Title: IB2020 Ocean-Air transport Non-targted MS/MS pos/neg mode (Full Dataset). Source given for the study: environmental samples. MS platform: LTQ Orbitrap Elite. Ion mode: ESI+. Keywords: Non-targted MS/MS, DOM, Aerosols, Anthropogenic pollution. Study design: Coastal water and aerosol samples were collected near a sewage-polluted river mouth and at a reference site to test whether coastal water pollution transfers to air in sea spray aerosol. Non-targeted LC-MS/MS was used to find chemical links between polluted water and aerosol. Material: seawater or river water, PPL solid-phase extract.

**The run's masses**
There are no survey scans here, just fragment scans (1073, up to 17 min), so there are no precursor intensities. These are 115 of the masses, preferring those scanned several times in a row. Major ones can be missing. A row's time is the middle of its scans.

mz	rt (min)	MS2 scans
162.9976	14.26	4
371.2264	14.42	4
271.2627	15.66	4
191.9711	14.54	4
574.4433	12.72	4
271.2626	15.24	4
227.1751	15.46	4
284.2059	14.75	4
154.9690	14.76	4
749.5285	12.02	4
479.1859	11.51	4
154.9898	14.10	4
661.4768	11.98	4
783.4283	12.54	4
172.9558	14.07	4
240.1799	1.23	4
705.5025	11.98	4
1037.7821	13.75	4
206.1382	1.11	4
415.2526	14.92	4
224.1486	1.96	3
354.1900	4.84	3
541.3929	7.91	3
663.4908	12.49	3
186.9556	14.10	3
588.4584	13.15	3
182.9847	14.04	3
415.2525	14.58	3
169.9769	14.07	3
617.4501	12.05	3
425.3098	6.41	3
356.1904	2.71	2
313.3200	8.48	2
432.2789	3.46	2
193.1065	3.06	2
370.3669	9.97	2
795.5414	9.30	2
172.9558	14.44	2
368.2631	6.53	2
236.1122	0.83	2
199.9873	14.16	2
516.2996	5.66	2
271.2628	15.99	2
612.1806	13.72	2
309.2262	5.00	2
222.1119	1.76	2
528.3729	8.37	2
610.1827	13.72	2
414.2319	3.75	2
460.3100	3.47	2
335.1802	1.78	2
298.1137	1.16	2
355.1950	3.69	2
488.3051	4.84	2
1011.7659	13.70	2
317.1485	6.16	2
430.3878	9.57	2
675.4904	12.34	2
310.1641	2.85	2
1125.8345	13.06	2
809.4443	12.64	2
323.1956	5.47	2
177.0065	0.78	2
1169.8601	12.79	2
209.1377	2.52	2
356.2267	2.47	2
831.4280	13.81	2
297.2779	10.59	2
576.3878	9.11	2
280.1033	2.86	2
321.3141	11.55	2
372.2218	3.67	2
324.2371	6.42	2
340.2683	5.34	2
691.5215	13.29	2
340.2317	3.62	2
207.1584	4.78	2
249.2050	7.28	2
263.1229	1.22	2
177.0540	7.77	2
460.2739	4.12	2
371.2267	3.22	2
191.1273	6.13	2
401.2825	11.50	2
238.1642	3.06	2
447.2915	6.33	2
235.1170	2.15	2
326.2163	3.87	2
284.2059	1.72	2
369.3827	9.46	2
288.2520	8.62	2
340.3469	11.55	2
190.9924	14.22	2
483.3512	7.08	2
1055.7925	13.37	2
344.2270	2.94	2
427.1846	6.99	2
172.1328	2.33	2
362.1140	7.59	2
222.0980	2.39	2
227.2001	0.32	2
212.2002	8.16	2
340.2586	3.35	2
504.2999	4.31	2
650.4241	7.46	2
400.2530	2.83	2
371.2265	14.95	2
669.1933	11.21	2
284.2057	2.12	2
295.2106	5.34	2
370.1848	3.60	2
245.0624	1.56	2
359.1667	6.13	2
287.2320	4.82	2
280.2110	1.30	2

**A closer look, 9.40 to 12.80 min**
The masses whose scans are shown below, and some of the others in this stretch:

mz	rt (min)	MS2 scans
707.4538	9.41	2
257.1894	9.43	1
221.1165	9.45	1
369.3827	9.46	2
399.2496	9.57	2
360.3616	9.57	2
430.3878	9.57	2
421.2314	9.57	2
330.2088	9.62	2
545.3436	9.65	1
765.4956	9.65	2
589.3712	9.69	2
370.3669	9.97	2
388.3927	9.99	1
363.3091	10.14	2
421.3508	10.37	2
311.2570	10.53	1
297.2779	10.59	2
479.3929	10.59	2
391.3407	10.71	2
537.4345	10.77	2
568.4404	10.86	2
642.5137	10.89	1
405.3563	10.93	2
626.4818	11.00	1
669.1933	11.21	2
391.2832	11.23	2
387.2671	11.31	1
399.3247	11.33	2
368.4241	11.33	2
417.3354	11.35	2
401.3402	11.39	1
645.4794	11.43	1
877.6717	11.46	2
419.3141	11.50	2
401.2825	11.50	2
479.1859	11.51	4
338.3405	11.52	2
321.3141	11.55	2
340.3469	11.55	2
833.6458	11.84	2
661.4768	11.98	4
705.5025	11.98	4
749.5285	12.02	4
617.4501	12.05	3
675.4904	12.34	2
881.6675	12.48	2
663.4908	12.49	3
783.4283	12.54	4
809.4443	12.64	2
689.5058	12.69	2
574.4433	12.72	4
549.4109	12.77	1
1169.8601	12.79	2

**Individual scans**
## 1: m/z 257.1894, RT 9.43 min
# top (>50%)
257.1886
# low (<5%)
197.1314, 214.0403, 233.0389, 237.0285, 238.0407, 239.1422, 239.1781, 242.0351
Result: Precursor loses H2O to 239.1781. Composition C18H25O+; not identified further. A better scan would help confirm this.

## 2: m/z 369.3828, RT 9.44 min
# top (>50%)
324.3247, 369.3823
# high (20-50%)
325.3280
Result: Precursor loses C2H7N to 324.3247. [M+H]+ of C23H48N2O; probably Stearamidopropyl dimethylamine, CCCCCCCCCCCCCCCCCC(=O)NCCCN(C)C or a near isomer. Estimated probability 0.80. Likely class: Fatty Acyls.

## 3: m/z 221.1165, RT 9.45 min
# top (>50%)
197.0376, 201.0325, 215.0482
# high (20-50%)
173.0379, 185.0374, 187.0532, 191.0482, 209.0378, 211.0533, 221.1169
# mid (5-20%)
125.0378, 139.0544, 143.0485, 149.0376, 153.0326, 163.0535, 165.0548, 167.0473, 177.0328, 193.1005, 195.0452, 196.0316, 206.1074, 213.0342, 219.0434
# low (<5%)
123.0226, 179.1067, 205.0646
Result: Composition C13H17O3+; not identified further. A better scan would help confirm this.

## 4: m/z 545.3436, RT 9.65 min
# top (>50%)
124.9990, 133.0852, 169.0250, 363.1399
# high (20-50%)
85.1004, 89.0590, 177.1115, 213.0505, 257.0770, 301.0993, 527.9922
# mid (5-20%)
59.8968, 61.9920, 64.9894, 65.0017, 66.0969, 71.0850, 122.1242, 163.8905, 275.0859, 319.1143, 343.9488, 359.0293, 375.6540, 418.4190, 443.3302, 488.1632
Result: Peaks explained: 363.1399 C12H28O10P+, 169.0250 C4H10O5P+, 133.0852 C6H13O3+, 124.9990 C2H6O4P+. Ion C25H54O10P+, likely [M+H]+ of C25H53O10P; structure open. Estimated probability 0.93. Likely class: Organic phosphoric acids and derivatives.
Chance of each structure for C25H53O10P [M+H]+:
  CCCCCCCCCCCCCOCCOCCOCCOCCOCCOCCOP(=O)(O)O 0.18
  CC(C)CCCCCCCCCCOCCOCCOCCOCCOCCOCCOP(=O)(O)O 0.08
  none of these 0.74

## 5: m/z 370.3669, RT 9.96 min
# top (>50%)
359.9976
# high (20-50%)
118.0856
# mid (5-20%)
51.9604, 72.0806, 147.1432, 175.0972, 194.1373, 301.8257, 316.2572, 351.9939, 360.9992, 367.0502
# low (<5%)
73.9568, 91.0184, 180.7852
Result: Tentative composition C23H48NO2+.

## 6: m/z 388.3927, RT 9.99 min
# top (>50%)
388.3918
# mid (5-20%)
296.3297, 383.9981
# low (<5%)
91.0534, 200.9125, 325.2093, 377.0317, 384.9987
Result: [M]+ of C27H50N; a weak lead is N-Benzyldimethylstearyl ammonium, CCCCCCCCCCCCCCCCCC[N+](C)(C)Cc1ccccc1 or something close to it. Estimated probability 0.61. Likely class: Benzene and substituted derivatives.

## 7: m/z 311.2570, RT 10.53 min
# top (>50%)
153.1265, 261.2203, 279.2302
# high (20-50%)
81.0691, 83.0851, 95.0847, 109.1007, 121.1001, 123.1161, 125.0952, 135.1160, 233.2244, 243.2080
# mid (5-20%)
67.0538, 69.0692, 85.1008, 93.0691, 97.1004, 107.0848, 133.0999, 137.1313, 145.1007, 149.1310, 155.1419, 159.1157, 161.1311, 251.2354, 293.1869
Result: Peaks explained: 279.2302 C18H31O2+, 261.2203 C18H29O+, 95.0847 C7H11+. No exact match. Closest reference: 8-hydroxy-8-(3-octyloxiran-2-yl)octanoic acid, CCCCCCCCC1OC1C(O)CCCCCCC(=O)O ([M+H-H2O]+ 297.2424), shifted by +14.0157 (+CH2). (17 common, 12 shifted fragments) That gives C19H35O3+. The formula is firmer than the structure.

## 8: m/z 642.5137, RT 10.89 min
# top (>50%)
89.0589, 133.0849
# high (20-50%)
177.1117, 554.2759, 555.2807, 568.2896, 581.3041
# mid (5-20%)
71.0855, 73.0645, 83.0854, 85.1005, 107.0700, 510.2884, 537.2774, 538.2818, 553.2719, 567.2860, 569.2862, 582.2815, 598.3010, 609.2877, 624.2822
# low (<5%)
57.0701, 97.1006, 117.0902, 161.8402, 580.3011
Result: Assigned ions: 177.1117 C8H17O4+, 133.0849 C6H13O3+, 89.0589 C4H9O2+, 85.1005 C6H13+, 73.0645 C4H9O+, 71.0855 C5H11+. Ion C33H72NO10+, likely [M+NH4]+ of C33H68O10; structure open. Estimated probability 0.90.
Chance of each structure for C33H68O10 [M+NH4]+:
  CCCCCCCCCCCCCCCOCCOCCOCCOCCOCCOCCOCCOCCOCCO 0.38
  CCCCCCCCOCCOCCOCCOCCOCCOCCOCCOCCOCCOCCCCCCC 0.11
  CCCCCCCCCCCCCOCCCCOCCOCCOCCOCCOCCOCCOCCOCCO 0.05
  CCCCCCCCCCOCCOCCOCCOCCOCCOCCOCCOCCOCCOCCCCC 0.03
  none of these 0.43

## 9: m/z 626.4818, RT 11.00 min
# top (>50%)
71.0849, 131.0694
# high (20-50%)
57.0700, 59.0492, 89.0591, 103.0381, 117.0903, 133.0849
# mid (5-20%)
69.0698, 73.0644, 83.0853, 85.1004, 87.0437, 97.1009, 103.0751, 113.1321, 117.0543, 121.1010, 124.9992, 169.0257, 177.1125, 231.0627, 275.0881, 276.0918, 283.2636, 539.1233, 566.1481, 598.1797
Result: Assigned product ions: 131.0694 C6H11O3+, 117.0903 C6H13O2+, 103.0381 C4H7O3+, 71.0849 C5H11+. Ion C32H68NO10+, likely [M+NH4]+ of C32H64O10; structure open. Estimated probability 0.97.

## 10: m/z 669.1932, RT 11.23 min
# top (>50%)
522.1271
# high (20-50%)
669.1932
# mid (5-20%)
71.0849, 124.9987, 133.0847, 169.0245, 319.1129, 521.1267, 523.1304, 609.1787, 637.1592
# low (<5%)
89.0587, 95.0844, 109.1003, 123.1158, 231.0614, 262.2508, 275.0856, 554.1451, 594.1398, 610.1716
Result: Fragments with one fitting formula: 133.0847 C6H13O3+, 71.0849 C5H11+. No confident formula. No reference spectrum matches.

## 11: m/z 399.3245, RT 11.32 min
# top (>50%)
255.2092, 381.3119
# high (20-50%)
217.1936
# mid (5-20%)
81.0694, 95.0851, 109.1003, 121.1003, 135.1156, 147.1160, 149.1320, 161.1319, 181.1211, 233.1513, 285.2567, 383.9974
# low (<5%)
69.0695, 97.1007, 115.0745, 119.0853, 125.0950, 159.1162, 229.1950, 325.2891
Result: Assigned product ions: 381.3119 C27H41O+, 255.2092 C19H27+, 217.1936 C16H25+. Composition C27H43O2+; not identified further. Estimated probability 1.00. Likely class: Prenol lipids.

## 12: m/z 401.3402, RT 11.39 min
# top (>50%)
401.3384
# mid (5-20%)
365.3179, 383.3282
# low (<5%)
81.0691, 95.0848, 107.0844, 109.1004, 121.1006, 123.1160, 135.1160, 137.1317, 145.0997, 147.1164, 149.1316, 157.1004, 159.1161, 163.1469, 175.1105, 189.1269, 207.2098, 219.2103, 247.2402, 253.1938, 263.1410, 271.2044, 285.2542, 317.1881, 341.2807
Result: Peaks explained: 383.3282 C27H43O+, 365.3179 C27H41+. Composition C27H45O2+; not identified further. Estimated probability 1.00. Likely class: Steroids and steroid derivatives.

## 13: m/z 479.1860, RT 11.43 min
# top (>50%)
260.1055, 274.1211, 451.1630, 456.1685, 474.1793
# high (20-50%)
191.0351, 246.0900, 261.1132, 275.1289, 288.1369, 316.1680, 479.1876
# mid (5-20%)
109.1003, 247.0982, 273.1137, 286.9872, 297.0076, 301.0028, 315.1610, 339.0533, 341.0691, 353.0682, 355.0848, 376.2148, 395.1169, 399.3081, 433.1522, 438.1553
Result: Fragments with one fitting formula: 109.1003 C8H13+. No confident formula. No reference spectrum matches.

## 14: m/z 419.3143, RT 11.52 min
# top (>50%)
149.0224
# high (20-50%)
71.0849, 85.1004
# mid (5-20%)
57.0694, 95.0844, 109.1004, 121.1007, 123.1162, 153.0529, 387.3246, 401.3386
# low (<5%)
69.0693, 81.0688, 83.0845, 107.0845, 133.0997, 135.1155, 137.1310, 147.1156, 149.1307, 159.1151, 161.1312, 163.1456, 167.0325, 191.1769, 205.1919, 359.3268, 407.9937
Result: Ranked ion formulas (unconfirmed): C26H43O4+ 0.90. Under C26H43O4+: assigned product ions: 149.0224 C8H5O3+, 85.1004 C6H13+, 71.0849 C5H11+, 57.0694 C4H9+. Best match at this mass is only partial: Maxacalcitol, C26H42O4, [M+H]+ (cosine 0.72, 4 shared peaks).

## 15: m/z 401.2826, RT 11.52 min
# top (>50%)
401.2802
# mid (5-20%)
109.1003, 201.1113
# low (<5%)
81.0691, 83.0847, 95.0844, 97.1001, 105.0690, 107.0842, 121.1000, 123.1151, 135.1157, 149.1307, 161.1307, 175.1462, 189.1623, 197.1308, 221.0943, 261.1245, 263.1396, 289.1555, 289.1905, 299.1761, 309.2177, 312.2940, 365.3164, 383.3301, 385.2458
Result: Fragments with one fitting formula: 135.1157 C10H15+, 121.1000 C9H13+, 109.1003 C8H13+, 83.0847 C6H11+, 81.0691 C6H9+. No confident formula. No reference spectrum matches.

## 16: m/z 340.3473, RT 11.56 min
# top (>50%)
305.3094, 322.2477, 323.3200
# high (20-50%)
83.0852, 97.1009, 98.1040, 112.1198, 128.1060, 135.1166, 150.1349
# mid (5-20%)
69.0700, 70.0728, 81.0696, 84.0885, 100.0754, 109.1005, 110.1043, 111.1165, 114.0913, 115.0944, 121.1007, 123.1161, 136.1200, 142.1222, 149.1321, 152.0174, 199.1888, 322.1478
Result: Precursor loses NH3 to 323.3200, H2O + NH3 to 305.3094. Tentative composition C22H44NO+. The selected precursor is its M+2 isotope peak.

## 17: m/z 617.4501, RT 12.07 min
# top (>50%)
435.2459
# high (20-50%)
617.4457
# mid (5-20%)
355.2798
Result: Tentative composition C36H66KO5+. This ion alone may not settle the call. Some main peaks are unassigned, so the spectrum may be mixed.

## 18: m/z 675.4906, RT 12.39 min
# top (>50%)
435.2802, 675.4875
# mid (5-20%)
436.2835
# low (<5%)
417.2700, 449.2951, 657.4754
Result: Ion C37H68N2NaO7+, likely [M+Na]+ of C37H68N2O7; structure open. Estimated probability 0.86. Likely class: Carboxylic acids and derivatives.
Chance of each structure for C37H68N2O7 [M+Na]+:
  CC(C)CCCCCCCC=CCCC(=O)OC(CCCCCCCCCCCC(C)C)CC(=O)NCC(=O)NC(CO)C(=O)O 0.42
  CCCCCC=CCCCCCCCC(=O)OC(CCCCCCCC)CCCCCCCC(=O)NCC(=O)NC(CO)C(=O)O 0.06
  COC(=O)C(CO)NC(=O)CNC(=O)CC(CCCCCCCCCCC(C)C)OC(=O)CCC=CCCCCCCCC(C)C (in silico) 0.05
  none of these 0.47

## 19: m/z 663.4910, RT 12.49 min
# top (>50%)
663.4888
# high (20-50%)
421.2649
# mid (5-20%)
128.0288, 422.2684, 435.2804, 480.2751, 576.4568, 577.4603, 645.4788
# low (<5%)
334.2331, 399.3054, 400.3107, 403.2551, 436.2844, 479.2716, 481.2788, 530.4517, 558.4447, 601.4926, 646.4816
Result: Precursor loses H2O to 645.4788. Assigned product ions: 645.4788 C36H66N2NaO6+, 576.4568 C33H63NNaO5+, 558.4447 C33H61NNaO4+, 435.2804 C22H40N2NaO5+, 421.2649 C21H38N2NaO5+, 334.2331 C18H33NNaO3+. [M+Na]+ of C36H68N2O7; a weak lead is Topostin D (D640), CCCCCCCCCCCCCC(CC(=O)NCC(=O)NC(CO)C(=O)O)OC(=O)CCCCCCCCCCCC(C)C or something close to it. Estimated probability 0.52. Likely class: Carboxylic acids and derivatives.

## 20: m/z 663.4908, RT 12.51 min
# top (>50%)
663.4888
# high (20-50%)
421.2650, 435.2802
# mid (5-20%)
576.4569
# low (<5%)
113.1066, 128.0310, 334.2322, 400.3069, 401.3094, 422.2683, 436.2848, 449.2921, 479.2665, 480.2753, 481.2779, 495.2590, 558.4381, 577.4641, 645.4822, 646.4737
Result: Fragment formulas: 435.2802 C22H40N2NaO5+, 421.2650 C21H38N2NaO5+. [M+Na]+ of C36H68N2O7; a weak lead is Topostin D (D640), CCCCCCCCCCCCCC(CC(=O)NCC(=O)NC(CO)C(=O)O)OC(=O)CCCCCCCCCCCC(C)C or something close to it. Estimated probability 0.52. Likely class: Carboxylic acids and derivatives.

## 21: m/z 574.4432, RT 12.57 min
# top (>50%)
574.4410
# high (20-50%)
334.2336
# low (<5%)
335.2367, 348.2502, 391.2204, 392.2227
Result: Assigned ions: 348.2502 C21H34NO3+, 334.2336 C18H33NNaO3+. Ion C33H61NNaO5+, likely [M+Na]+ of C33H61NO5; structure open. Estimated probability 0.99. Likely class: Carboxylic acids and derivatives.
Chance of each structure for C33H61NO5 [M+Na]+:
  CC(C)CCCCCCCC=CCCC(=O)OC(CCCCCCCCCCC(C)C)CC(=O)NCC(=O)O 0.24
  2-[8-[(Z)-pentadec-9-enoyl]oxyhexadecanoylamino]acetic acid, CCCCCC=CCCCCCCCC(=O)OC(CCCCCCCC)CCCCCCC(=O)NCC(=O)O 0.13
  none of these 0.63

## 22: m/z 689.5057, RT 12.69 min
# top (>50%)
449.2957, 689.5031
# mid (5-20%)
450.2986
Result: Ion C38H70N2NaO7+, likely [M+Na]+ of C38H70N2O7; structure open. Estimated probability 0.97. Likely class: Carboxylic acids and derivatives.

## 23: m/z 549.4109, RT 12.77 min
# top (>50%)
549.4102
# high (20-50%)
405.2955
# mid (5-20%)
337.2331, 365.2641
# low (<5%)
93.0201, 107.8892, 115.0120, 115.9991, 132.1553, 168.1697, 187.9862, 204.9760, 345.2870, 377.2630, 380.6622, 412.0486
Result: Assigned product ions: 405.2955 C23H42NaO4+, 377.2630 C21H38NaO4+, 365.2641 C20H38NaO4+, 337.2331 C18H34NaO4+. Ion C31H58NaO6+, likely [M+Na]+ of C31H58O6; structure open. Estimated probability 0.80. Likely class: Glycerolipids.

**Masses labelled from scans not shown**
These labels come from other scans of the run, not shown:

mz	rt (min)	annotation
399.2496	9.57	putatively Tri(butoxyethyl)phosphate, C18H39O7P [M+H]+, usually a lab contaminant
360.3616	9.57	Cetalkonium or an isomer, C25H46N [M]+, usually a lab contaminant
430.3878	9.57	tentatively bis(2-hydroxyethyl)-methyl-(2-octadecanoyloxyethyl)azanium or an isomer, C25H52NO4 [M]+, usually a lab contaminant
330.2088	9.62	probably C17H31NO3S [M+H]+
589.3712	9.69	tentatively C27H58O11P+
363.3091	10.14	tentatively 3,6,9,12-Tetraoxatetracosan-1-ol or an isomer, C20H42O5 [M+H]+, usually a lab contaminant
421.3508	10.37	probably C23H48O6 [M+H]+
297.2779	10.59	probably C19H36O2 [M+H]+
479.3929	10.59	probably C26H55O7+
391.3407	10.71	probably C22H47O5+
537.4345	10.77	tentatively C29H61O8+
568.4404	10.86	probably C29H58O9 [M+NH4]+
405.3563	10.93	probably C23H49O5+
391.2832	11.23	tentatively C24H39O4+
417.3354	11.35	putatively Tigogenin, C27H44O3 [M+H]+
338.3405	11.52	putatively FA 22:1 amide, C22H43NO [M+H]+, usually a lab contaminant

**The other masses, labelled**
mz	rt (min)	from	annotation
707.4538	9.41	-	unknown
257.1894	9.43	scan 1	probably C18H25O+
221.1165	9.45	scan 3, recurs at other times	probably C13H17O3+ (perhaps background, or a peak's tail)
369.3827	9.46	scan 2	likely Stearamidopropyl dimethylamine or an isomer, C23H48N2O [M+H]+, usually a lab contaminant
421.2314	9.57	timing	probably [M+Na]+ of the molecule that gives 399.2496 (putatively Tri(butoxyethyl)phosphate), usually a lab contaminant
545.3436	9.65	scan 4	probably C25H53O10P [M+H]+
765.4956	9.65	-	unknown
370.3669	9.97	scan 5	tentatively C23H48NO2+
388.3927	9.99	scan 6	tentatively N-Benzyldimethylstearyl ammonium or an isomer, C27H50N [M]+, usually a lab contaminant
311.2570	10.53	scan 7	C19H35O3+
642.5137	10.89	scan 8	probably C33H68O10 [M+NH4]+
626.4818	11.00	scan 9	probably C32H64O10 [M+NH4]+
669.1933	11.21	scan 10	unknown
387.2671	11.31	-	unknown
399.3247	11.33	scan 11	C27H43O2+
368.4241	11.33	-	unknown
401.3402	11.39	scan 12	C27H45O2+
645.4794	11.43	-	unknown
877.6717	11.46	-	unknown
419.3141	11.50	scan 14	unknown
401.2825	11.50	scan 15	unknown
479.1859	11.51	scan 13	unknown
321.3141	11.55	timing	probably [M+H-NH3]+ of the molecule that gives 338.3405 (putatively FA 22:1 amide), usually a lab contaminant
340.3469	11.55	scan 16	perhaps an isotope peak of C22H44NO+
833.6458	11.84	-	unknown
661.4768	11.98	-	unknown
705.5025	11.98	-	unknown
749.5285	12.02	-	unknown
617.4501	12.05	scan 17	tentatively C36H66KO5+ (the spectrum may be mixed)
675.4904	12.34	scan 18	probably C37H68N2O7 [M+Na]+
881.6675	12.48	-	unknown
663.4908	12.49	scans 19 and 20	tentatively Topostin D (D640) or an isomer, C36H68N2O7 [M+Na]+
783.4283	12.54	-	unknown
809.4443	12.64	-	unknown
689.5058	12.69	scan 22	probably C38H70N2O7 [M+Na]+
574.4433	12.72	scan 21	probably C33H61NO5 [M+Na]+
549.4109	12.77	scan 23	probably C31H58O6 [M+Na]+
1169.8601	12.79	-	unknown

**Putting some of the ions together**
- At 9.57 min, 2 masses probably come from one molecule, putatively Tri(butoxyethyl)phosphate (C18H39O7P), usually a lab contaminant: 399.2496 [M+H]+ and 421.2314 [M+Na]+.
- At 11.52 min, 2 masses probably come from one molecule, putatively FA 22:1 amide (C22H43NO), usually a lab contaminant: 338.3405 [M+H]+ and 321.3141 [M+H-NH3]+.